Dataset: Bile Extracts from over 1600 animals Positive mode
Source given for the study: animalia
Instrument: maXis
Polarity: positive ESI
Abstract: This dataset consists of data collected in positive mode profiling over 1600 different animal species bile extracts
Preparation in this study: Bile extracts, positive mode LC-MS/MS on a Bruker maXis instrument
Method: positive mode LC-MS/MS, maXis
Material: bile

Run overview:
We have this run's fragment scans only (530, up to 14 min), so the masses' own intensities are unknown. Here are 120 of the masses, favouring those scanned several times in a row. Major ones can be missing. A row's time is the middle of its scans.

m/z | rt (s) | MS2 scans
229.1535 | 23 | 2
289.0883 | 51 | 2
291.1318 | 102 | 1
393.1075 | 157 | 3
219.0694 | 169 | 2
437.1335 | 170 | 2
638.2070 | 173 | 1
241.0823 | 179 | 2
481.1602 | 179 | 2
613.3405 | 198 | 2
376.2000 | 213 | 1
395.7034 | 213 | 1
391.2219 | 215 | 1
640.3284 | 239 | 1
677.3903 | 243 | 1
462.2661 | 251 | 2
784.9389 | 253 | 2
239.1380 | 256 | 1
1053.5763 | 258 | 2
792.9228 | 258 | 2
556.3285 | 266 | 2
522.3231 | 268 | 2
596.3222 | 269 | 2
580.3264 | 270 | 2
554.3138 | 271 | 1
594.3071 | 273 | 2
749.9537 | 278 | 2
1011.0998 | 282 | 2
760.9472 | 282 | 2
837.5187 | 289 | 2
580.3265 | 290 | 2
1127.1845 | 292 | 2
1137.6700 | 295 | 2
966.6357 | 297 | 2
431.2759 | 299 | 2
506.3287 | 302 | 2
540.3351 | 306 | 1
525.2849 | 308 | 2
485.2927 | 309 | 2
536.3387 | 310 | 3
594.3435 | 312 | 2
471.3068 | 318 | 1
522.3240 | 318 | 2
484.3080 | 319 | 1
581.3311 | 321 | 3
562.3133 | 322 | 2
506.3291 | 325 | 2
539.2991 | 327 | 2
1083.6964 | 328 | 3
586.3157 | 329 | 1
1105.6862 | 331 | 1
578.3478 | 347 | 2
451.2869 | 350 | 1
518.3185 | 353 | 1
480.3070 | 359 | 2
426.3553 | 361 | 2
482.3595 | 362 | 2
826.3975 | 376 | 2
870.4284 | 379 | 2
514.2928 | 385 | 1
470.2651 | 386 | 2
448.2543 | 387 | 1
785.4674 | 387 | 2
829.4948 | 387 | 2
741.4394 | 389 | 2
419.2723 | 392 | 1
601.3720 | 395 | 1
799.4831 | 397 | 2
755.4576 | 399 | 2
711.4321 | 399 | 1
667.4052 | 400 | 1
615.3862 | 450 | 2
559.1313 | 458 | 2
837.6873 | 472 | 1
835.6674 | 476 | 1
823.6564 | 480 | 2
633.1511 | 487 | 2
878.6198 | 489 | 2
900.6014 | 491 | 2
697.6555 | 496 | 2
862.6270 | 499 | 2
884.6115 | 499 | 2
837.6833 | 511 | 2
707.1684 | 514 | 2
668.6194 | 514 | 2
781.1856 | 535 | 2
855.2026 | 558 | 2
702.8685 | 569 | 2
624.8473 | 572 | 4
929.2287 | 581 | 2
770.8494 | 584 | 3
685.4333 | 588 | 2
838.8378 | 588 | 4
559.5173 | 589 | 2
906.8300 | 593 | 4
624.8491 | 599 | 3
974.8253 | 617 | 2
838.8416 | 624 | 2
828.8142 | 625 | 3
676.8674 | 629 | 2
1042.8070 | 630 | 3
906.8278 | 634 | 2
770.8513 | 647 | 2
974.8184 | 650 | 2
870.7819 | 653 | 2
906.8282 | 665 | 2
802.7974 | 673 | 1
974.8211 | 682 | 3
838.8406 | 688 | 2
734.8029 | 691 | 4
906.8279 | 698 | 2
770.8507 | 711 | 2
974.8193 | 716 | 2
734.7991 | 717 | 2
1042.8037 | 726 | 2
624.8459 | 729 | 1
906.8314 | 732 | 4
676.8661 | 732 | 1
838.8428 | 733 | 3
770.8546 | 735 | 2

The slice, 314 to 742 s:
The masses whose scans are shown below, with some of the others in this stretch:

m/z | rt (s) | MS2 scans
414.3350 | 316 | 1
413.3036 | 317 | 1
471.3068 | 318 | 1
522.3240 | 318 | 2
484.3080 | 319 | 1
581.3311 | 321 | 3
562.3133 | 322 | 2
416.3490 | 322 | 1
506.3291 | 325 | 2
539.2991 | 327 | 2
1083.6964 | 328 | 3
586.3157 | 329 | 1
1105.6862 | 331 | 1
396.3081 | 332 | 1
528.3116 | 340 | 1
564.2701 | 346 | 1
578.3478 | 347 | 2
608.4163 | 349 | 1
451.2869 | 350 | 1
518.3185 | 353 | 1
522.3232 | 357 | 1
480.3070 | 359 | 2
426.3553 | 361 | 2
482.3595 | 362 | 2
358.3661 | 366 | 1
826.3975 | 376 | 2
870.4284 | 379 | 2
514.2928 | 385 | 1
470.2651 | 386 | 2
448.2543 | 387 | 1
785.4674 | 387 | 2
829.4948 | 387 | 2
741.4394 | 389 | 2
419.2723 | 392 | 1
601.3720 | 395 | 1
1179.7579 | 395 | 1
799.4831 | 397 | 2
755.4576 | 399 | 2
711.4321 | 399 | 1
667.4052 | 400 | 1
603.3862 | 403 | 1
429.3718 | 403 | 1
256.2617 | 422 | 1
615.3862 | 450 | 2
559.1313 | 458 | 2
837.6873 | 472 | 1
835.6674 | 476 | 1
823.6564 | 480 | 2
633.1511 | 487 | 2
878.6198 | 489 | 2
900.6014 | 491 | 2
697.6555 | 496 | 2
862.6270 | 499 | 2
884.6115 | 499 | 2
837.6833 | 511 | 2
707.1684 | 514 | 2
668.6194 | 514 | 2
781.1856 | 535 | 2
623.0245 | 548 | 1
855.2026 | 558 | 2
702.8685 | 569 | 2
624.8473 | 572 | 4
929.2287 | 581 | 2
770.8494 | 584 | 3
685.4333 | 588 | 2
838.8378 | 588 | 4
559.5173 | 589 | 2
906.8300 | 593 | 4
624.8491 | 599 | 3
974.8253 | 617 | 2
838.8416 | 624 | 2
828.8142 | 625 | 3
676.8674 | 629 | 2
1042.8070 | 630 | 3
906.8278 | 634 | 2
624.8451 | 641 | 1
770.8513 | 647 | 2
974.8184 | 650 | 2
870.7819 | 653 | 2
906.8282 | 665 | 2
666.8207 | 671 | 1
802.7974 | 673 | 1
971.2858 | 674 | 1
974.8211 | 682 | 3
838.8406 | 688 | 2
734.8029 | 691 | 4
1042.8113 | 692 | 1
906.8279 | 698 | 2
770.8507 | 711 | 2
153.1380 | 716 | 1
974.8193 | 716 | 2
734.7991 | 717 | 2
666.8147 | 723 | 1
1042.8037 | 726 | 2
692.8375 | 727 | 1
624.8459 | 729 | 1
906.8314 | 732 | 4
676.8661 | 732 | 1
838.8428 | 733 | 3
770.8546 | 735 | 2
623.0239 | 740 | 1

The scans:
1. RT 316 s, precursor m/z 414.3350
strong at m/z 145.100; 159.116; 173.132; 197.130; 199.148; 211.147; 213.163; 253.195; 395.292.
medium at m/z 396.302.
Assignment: Tentative composition C27H44NO2+. Likely class: Steroids and steroid derivatives.
Fragment ions:
145.100: C11H13+
159.116: C12H15+
173.132: C13H17+
199.148: C15H19+
211.147: C16H19+
213.163: C16H21+
253.195: C19H25+ loss of C8H19NO2

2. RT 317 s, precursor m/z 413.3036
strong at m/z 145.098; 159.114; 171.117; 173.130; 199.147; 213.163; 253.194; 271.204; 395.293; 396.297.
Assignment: Ion C27H41O3+, likely [M+H-2H2O]+ of C27H44O5; structure open. Likely class: Steroids and steroid derivatives.
Fragment ions:
171.117: C13H15+
199.147: C15H19+
213.163: C16H21+
253.194: C19H25+ loss of C8H16O3
271.204: C19H27O+ loss of C8H14O2
395.293: C27H39O2+ loss of H2O

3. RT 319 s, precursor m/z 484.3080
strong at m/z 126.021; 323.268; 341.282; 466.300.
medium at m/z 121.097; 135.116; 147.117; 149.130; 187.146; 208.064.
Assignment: Level 3: C26H45NO5S | [M+H]+ | Taurolithocholic acid or isomer | CC(CCC(=O)NCCS(=O)(=O)O)C1CCC2C3CCC4CC(O)CCC4(C)C3CCC12C The spectrum does not separate it from CC(CCC(=O)NCCS(=O)(=O)O)C1CCC2C3CCC4CCCCC4(C)C3CC(O)C12C. (Steroids and steroid derivatives).
Fragment ions:
126.021: C2H8NO3S+
135.116: C10H15+
147.117: C11H15+
187.146: C14H19+
208.064: C7H14NO4S+
341.282: C24H37O+
466.300: C26H44NO4S+ loss of H2O

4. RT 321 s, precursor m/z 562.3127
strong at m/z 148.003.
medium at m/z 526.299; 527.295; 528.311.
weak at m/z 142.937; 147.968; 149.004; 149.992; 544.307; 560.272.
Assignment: Tentative composition C29H49NNaO6S+. Likely class: Steroids and steroid derivatives.
Candidates for C29H49NO6S [M+Na]+, with the chance of each:
CCC1C(=O)C2C3CCC(C(C)CC(C)C(=O)NCCS(=O)(=O)O)C3(C)CCC2C2(C)CCC(O)CC12: 0.07
CC(C=CCC(C)C1CCC2C3C(O)CC4CC(O)CCC4(C)C3CCC12C)C(=O)NCCS(=O)(=O)O (in silico): 0.06
none of these: 0.87
Fragment ions:
544.307: C29H47NNaO5S+ loss of H2O

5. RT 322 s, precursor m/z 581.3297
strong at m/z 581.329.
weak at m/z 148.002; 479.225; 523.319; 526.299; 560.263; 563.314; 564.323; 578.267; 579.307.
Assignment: Tentative composition C29H51NNaO7S+. What was isolated is the M+1 isotope of that ion.

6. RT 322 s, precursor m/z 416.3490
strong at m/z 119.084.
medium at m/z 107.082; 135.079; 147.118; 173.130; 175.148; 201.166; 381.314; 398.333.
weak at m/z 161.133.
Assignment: Tentative composition C27H46NO2+.
Fragment ions:
119.084: C9H11+
135.079: C9H11O+
161.133: C12H17+
175.148: C13H19+
381.314: C27H41O+ loss of H2O + NH3

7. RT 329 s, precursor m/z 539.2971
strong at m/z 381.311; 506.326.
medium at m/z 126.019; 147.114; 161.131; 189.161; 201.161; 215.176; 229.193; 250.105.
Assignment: Tentative composition C27H48NaO7S+. This scan alone may not settle the call.
Fragment ions:
381.311: C25H42NaO+ loss of C2H6O6S

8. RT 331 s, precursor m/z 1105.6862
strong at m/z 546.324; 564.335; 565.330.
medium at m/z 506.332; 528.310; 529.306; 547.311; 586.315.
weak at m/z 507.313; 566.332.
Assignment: Tentative composition C58H102N2NaO12S2+. Much of the strong signal is not assigned to this ion.

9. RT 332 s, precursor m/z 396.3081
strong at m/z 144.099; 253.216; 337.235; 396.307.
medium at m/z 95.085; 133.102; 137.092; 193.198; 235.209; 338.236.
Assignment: Tentative composition C23H42NO4+. Likely class: Fatty Acyls.
Fragment ions:
95.085: C7H11+
133.102: C10H13+
253.216: C16H29O2+ loss of C7H13NO2
337.235: C20H33O4+ loss of C3H9N
396.307: C23H42NO4+ (precursor)

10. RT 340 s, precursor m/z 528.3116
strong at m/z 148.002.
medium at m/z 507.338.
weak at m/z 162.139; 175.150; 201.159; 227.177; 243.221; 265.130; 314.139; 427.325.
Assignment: Tentative composition C29H47NNaO4S+. Another ion of the same compound would help confirm this.
Fragment ions:
175.150: C10H23S+

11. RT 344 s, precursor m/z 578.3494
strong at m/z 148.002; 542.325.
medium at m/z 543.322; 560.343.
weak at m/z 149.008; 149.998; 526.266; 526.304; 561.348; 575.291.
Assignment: Tentative composition C30H53NNaO6S+.
Fragment ions:
149.998: C5H5NNaOS+

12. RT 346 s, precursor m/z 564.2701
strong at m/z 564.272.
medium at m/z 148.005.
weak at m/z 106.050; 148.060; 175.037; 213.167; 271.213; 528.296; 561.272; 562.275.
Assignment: Losses from the precursor: HCl to 528.296. Fragments with one fitting formula: 106.050 C3H8NO3+.

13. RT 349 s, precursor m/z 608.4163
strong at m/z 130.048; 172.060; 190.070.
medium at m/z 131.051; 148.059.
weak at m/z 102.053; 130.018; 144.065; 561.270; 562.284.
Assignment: Tentative composition C34H58NO8+. Another ion of the same compound would help confirm this.
Fragment ions:
172.060: C7H10NO4+
190.070: C7H12NO5+

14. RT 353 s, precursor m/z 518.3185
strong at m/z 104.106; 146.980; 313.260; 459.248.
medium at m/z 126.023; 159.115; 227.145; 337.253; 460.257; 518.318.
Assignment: A weak lead: LPC 16:0, C24H50NO7P, [M+Na]+.
Fragment ions:
104.106: C5H14NO+
146.980: C2H5NaO4P+
227.145: C16H19O+
459.248: C21H41NaO7P+ loss of C3H9N
518.318: C24H50NNaO7P+ (precursor)

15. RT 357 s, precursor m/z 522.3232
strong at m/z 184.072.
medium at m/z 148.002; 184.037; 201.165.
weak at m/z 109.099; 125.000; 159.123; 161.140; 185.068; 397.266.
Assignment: Fragments with one fitting formula: 161.140 C6H17N4O+, 159.123 C6H15N4O+.

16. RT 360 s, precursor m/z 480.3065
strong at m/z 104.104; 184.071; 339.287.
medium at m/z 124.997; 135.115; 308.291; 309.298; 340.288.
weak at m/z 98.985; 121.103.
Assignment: The ion is C23H47NO7P+. Likely class: Glycerophospholipids. This scan alone may not settle the call.
Fragment ions:
98.985: H4O4P+
184.071: C5H15NO4P+
308.291: C20H38NO+ loss of C3H9O6P
339.287: C21H39O3+ loss of C2H8NO4P

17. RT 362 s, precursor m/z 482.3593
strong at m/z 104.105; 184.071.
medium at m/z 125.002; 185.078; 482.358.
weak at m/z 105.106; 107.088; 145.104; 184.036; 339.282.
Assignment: Probably LPC O-16:0, C24H52NO6P, as [M+H]+.

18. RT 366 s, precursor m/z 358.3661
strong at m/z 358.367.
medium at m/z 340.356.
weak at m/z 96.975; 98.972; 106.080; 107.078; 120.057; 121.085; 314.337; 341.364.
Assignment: Tentative composition C22H48NO2+.
Fragment ions:
340.356: C22H46NO+ loss of H2O
358.367: C22H48NO2+ (precursor)

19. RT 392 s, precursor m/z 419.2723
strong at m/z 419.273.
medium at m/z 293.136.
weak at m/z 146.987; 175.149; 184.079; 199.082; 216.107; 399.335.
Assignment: Tentative composition C23H40NaO5+. Another ion of the same compound would help confirm this.

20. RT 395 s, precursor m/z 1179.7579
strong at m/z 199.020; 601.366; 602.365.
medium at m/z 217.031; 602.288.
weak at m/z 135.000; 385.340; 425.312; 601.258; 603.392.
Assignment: The ion is C66H108NaO16+. Another ion of the same compound would help confirm this. Much of the strong signal is not assigned to this ion.

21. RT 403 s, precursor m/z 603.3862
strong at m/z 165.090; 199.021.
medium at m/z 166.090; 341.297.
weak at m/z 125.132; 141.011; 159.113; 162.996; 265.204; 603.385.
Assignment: Tentative composition C33H56NaO8+. This scan alone may not settle the call.
Fragment ions:
125.132: C9H17+
199.021: C6H8NaO6+
603.385: C33H56NaO8+ (precursor)

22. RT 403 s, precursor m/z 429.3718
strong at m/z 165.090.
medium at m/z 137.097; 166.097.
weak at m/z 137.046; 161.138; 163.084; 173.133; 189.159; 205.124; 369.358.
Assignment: Ion C29H49O2+, likely [M+H]+ of C29H48O2; structure open. Likely class: Prenol lipids.
Candidates for C29H48O2 [M+H]+, with the chance of each:
Cc1c(C)c2c(c(C)c1O)CCC(C)(C=CCC(C)CCCC(C)CCCC(C)C)O2: 0.19
Cc1c(C)c2c(c(C)c1O)CCC(C)(CCCC(C)CCCC(C)CCC1CC1C)O2: 0.05
C=C(C)C(CCC(C)CCCC(C)C)CCC1(C)CCc2c(C)c(O)c(C)c(C)c2O1: 0.04
CCCCCCCCCCCCCC=CCC1(C)CCc2c(C)c(O)c(C)c(C)c2O1: 0.03
none of these: 0.69
Fragment ions:
137.097: C9H13O+
165.090: C10H13O2+

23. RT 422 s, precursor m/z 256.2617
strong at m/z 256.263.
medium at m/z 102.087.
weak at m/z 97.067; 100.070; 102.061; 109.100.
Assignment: Tentative composition C16H34NO+.

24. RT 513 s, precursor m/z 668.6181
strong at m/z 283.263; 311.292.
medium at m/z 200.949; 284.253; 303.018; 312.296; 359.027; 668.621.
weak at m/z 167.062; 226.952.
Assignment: Tentative composition C41H82NO5+.
Fragment ions:
283.263: C18H35O2+
311.292: C20H39O2+
668.621: C41H82NO5+ (precursor)

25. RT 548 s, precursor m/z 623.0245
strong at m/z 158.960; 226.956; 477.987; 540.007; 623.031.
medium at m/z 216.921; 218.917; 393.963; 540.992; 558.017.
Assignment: Likely inorganic or metal-containing ion. This scan alone may not settle the call.

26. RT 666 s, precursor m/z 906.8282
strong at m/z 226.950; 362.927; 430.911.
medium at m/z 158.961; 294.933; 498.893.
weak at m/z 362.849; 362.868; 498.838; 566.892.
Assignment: Likely salt cluster ion.

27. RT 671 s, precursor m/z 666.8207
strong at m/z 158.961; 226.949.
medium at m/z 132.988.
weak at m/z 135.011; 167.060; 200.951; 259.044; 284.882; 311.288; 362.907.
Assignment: Likely inorganic or metal-containing ion.

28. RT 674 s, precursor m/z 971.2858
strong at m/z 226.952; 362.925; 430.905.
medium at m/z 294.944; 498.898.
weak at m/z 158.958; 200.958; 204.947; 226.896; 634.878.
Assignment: Likely siloxane background ion. This scan alone may not settle the call.

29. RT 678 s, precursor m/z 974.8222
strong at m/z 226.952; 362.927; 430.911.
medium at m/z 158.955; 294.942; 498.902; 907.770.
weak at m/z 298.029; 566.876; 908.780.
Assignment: Tentative composition C63H108NO6+. This scan alone may not settle the call. Much of the strong signal is not assigned to this ion.

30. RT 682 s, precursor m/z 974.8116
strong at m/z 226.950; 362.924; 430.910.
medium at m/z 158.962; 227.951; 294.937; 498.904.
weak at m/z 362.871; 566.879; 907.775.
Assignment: Tentative composition C63H108NO6+. This scan alone may not settle the call. Much of the strong signal is not assigned to this ion.

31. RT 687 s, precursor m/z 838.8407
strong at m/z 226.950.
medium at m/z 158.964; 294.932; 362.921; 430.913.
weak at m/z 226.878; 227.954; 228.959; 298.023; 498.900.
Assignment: Likely salt cluster ion.

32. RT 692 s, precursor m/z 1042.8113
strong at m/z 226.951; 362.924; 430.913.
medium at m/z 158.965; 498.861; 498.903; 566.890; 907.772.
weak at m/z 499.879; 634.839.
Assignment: Probably not a sample metabolite as such: salt cluster ion, C15H11O26F6Na14+.

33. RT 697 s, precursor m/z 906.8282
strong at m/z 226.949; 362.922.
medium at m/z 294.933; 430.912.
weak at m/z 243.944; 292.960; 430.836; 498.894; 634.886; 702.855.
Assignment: Likely salt cluster ion.

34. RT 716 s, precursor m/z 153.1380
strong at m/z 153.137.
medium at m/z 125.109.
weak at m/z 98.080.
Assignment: The ion is C9H17N2+. This scan alone may not settle the call.

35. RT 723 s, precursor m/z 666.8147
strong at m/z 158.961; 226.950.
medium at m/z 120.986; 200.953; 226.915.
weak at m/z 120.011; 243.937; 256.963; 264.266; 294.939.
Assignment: Likely inorganic or metal-containing ion.

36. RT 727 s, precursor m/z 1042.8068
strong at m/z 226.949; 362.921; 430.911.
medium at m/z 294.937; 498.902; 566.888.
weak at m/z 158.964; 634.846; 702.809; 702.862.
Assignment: Likely salt cluster ion.

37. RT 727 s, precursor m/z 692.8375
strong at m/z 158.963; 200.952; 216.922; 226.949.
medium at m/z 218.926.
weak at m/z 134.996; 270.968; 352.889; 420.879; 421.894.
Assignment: Likely inorganic or metal-containing ion.

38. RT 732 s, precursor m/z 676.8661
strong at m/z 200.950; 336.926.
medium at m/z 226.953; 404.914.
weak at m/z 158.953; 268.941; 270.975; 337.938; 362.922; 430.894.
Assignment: Likely inorganic or metal-containing ion.

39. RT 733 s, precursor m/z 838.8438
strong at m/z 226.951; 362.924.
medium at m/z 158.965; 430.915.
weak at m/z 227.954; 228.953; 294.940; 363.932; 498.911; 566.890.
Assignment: Likely salt cluster ion.

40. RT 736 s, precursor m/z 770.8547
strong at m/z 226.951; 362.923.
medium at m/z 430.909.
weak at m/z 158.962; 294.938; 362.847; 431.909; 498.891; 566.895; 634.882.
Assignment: Likely salt cluster ion. This scan alone may not settle the call.

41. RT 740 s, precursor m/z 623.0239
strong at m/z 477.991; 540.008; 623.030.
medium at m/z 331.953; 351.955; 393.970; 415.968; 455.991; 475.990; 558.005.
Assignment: Likely inorganic or metal-containing ion. This scan alone may not settle the call.

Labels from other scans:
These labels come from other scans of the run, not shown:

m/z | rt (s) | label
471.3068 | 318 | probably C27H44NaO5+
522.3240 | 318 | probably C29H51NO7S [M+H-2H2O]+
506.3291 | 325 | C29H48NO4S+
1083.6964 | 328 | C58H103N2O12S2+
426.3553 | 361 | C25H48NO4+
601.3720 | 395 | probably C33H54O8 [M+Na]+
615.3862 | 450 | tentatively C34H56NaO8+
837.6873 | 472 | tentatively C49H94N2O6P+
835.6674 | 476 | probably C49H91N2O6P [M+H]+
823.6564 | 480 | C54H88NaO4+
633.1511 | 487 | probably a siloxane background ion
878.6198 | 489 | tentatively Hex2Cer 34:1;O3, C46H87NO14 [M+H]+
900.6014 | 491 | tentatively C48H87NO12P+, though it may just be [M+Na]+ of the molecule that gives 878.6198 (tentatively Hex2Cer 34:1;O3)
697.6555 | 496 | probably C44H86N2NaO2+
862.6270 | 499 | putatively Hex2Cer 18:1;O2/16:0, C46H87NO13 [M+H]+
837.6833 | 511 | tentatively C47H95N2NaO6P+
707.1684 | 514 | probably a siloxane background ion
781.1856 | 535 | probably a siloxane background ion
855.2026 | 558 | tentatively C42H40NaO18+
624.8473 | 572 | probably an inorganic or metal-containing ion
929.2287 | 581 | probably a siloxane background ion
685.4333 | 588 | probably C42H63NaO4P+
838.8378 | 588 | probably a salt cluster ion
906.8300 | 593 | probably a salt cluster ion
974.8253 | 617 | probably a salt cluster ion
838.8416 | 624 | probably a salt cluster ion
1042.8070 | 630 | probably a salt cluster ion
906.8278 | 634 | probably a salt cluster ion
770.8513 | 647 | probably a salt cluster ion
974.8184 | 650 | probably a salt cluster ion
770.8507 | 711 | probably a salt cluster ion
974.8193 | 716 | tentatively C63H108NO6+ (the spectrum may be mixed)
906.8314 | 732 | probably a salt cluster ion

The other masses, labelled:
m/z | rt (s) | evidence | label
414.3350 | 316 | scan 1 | tentatively C27H44NO2+
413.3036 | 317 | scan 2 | probably C27H44O5 [M+H-2H2O]+
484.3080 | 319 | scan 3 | tentatively Taurolithocholic acid or an isomer, C26H45NO5S [M+H]+
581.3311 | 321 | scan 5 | perhaps an isotope peak of C29H51NNaO7S+
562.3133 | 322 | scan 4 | tentatively C29H49NNaO6S+
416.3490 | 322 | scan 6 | tentatively C27H46NO2+
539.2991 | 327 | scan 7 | tentatively C27H48NaO7S+
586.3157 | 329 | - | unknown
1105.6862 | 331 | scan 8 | tentatively C58H102N2NaO12S2+ (the spectrum may be mixed)
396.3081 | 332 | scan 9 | tentatively C23H42NO4+
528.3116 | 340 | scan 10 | tentatively C29H47NNaO4S+
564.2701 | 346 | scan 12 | unknown
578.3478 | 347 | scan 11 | tentatively C30H53NNaO6S+
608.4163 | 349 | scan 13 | tentatively C34H58NO8+
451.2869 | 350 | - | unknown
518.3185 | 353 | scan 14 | tentatively LPC 16:0, C24H50NO7P [M+Na]+
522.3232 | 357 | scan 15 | unknown
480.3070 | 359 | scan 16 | probably C23H47NO7P+
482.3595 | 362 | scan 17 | likely LPC O-16:0, C24H52NO6P [M+H]+
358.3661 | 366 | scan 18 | tentatively C22H48NO2+
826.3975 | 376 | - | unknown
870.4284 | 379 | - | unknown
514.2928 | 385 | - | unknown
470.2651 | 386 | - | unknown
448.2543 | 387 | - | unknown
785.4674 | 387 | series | likely an ethoxylated polymer, in a series with steps of C2H4O
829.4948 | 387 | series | likely an ethoxylated polymer, in a series with steps of C2H4O
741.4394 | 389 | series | likely an ethoxylated polymer, in a series with steps of C2H4O
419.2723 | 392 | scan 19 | tentatively C23H40NaO5+
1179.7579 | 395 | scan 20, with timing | probably [2M+Na]+ of the molecule that gives 601.3720 (C33H54O8)
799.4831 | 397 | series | likely an ethoxylated polymer, in a series with steps of C2H4O
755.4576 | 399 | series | likely an ethoxylated polymer, in a series with steps of C2H4O
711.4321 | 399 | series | likely an ethoxylated polymer, in a series with steps of C2H4O
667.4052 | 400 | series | likely an ethoxylated polymer, in a series with steps of C2H4O
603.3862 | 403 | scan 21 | tentatively C33H56NaO8+
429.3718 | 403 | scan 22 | probably C29H48O2 [M+H]+
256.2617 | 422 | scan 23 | tentatively C16H34NO+
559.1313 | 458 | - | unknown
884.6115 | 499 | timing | probably [M+Na]+ of the molecule that gives 862.6270 (putatively Hex2Cer 18:1;O2/16:0)
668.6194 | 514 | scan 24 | tentatively C41H82NO5+
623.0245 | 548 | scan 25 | probably an inorganic or metal-containing ion
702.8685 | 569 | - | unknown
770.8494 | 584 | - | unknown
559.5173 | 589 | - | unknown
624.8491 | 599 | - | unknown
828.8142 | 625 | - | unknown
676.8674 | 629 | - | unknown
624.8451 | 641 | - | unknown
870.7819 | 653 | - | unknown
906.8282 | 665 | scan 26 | probably a salt cluster ion
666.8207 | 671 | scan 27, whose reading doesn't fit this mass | unknown
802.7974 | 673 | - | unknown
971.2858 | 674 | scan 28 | probably a siloxane background ion
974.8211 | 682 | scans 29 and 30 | tentatively C63H108NO6+ (the spectrum may be mixed)
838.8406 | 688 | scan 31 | probably a salt cluster ion
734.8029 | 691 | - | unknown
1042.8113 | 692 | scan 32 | probably a salt cluster ion
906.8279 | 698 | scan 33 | probably a salt cluster ion
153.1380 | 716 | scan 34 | probably C9H17N2+
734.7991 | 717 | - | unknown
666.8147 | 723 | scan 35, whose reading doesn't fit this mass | unknown
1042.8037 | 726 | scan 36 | probably a salt cluster ion
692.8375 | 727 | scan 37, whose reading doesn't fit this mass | unknown
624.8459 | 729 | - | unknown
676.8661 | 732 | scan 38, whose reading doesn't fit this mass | unknown
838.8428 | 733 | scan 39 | probably a salt cluster ion
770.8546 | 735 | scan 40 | probably a salt cluster ion
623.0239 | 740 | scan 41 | probably an inorganic or metal-containing ion

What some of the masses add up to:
- At 395 s, 2 masses probably come from one molecule, C33H54O8: 601.3720 [M+Na]+ and 1179.7579 [2M+Na]+.
- At 499 s, 2 masses probably come from one molecule, putatively Hex2Cer 18:1;O2/16:0 (C46H87NO13): 862.6270 [M+H]+ and 884.6115 [M+Na]+.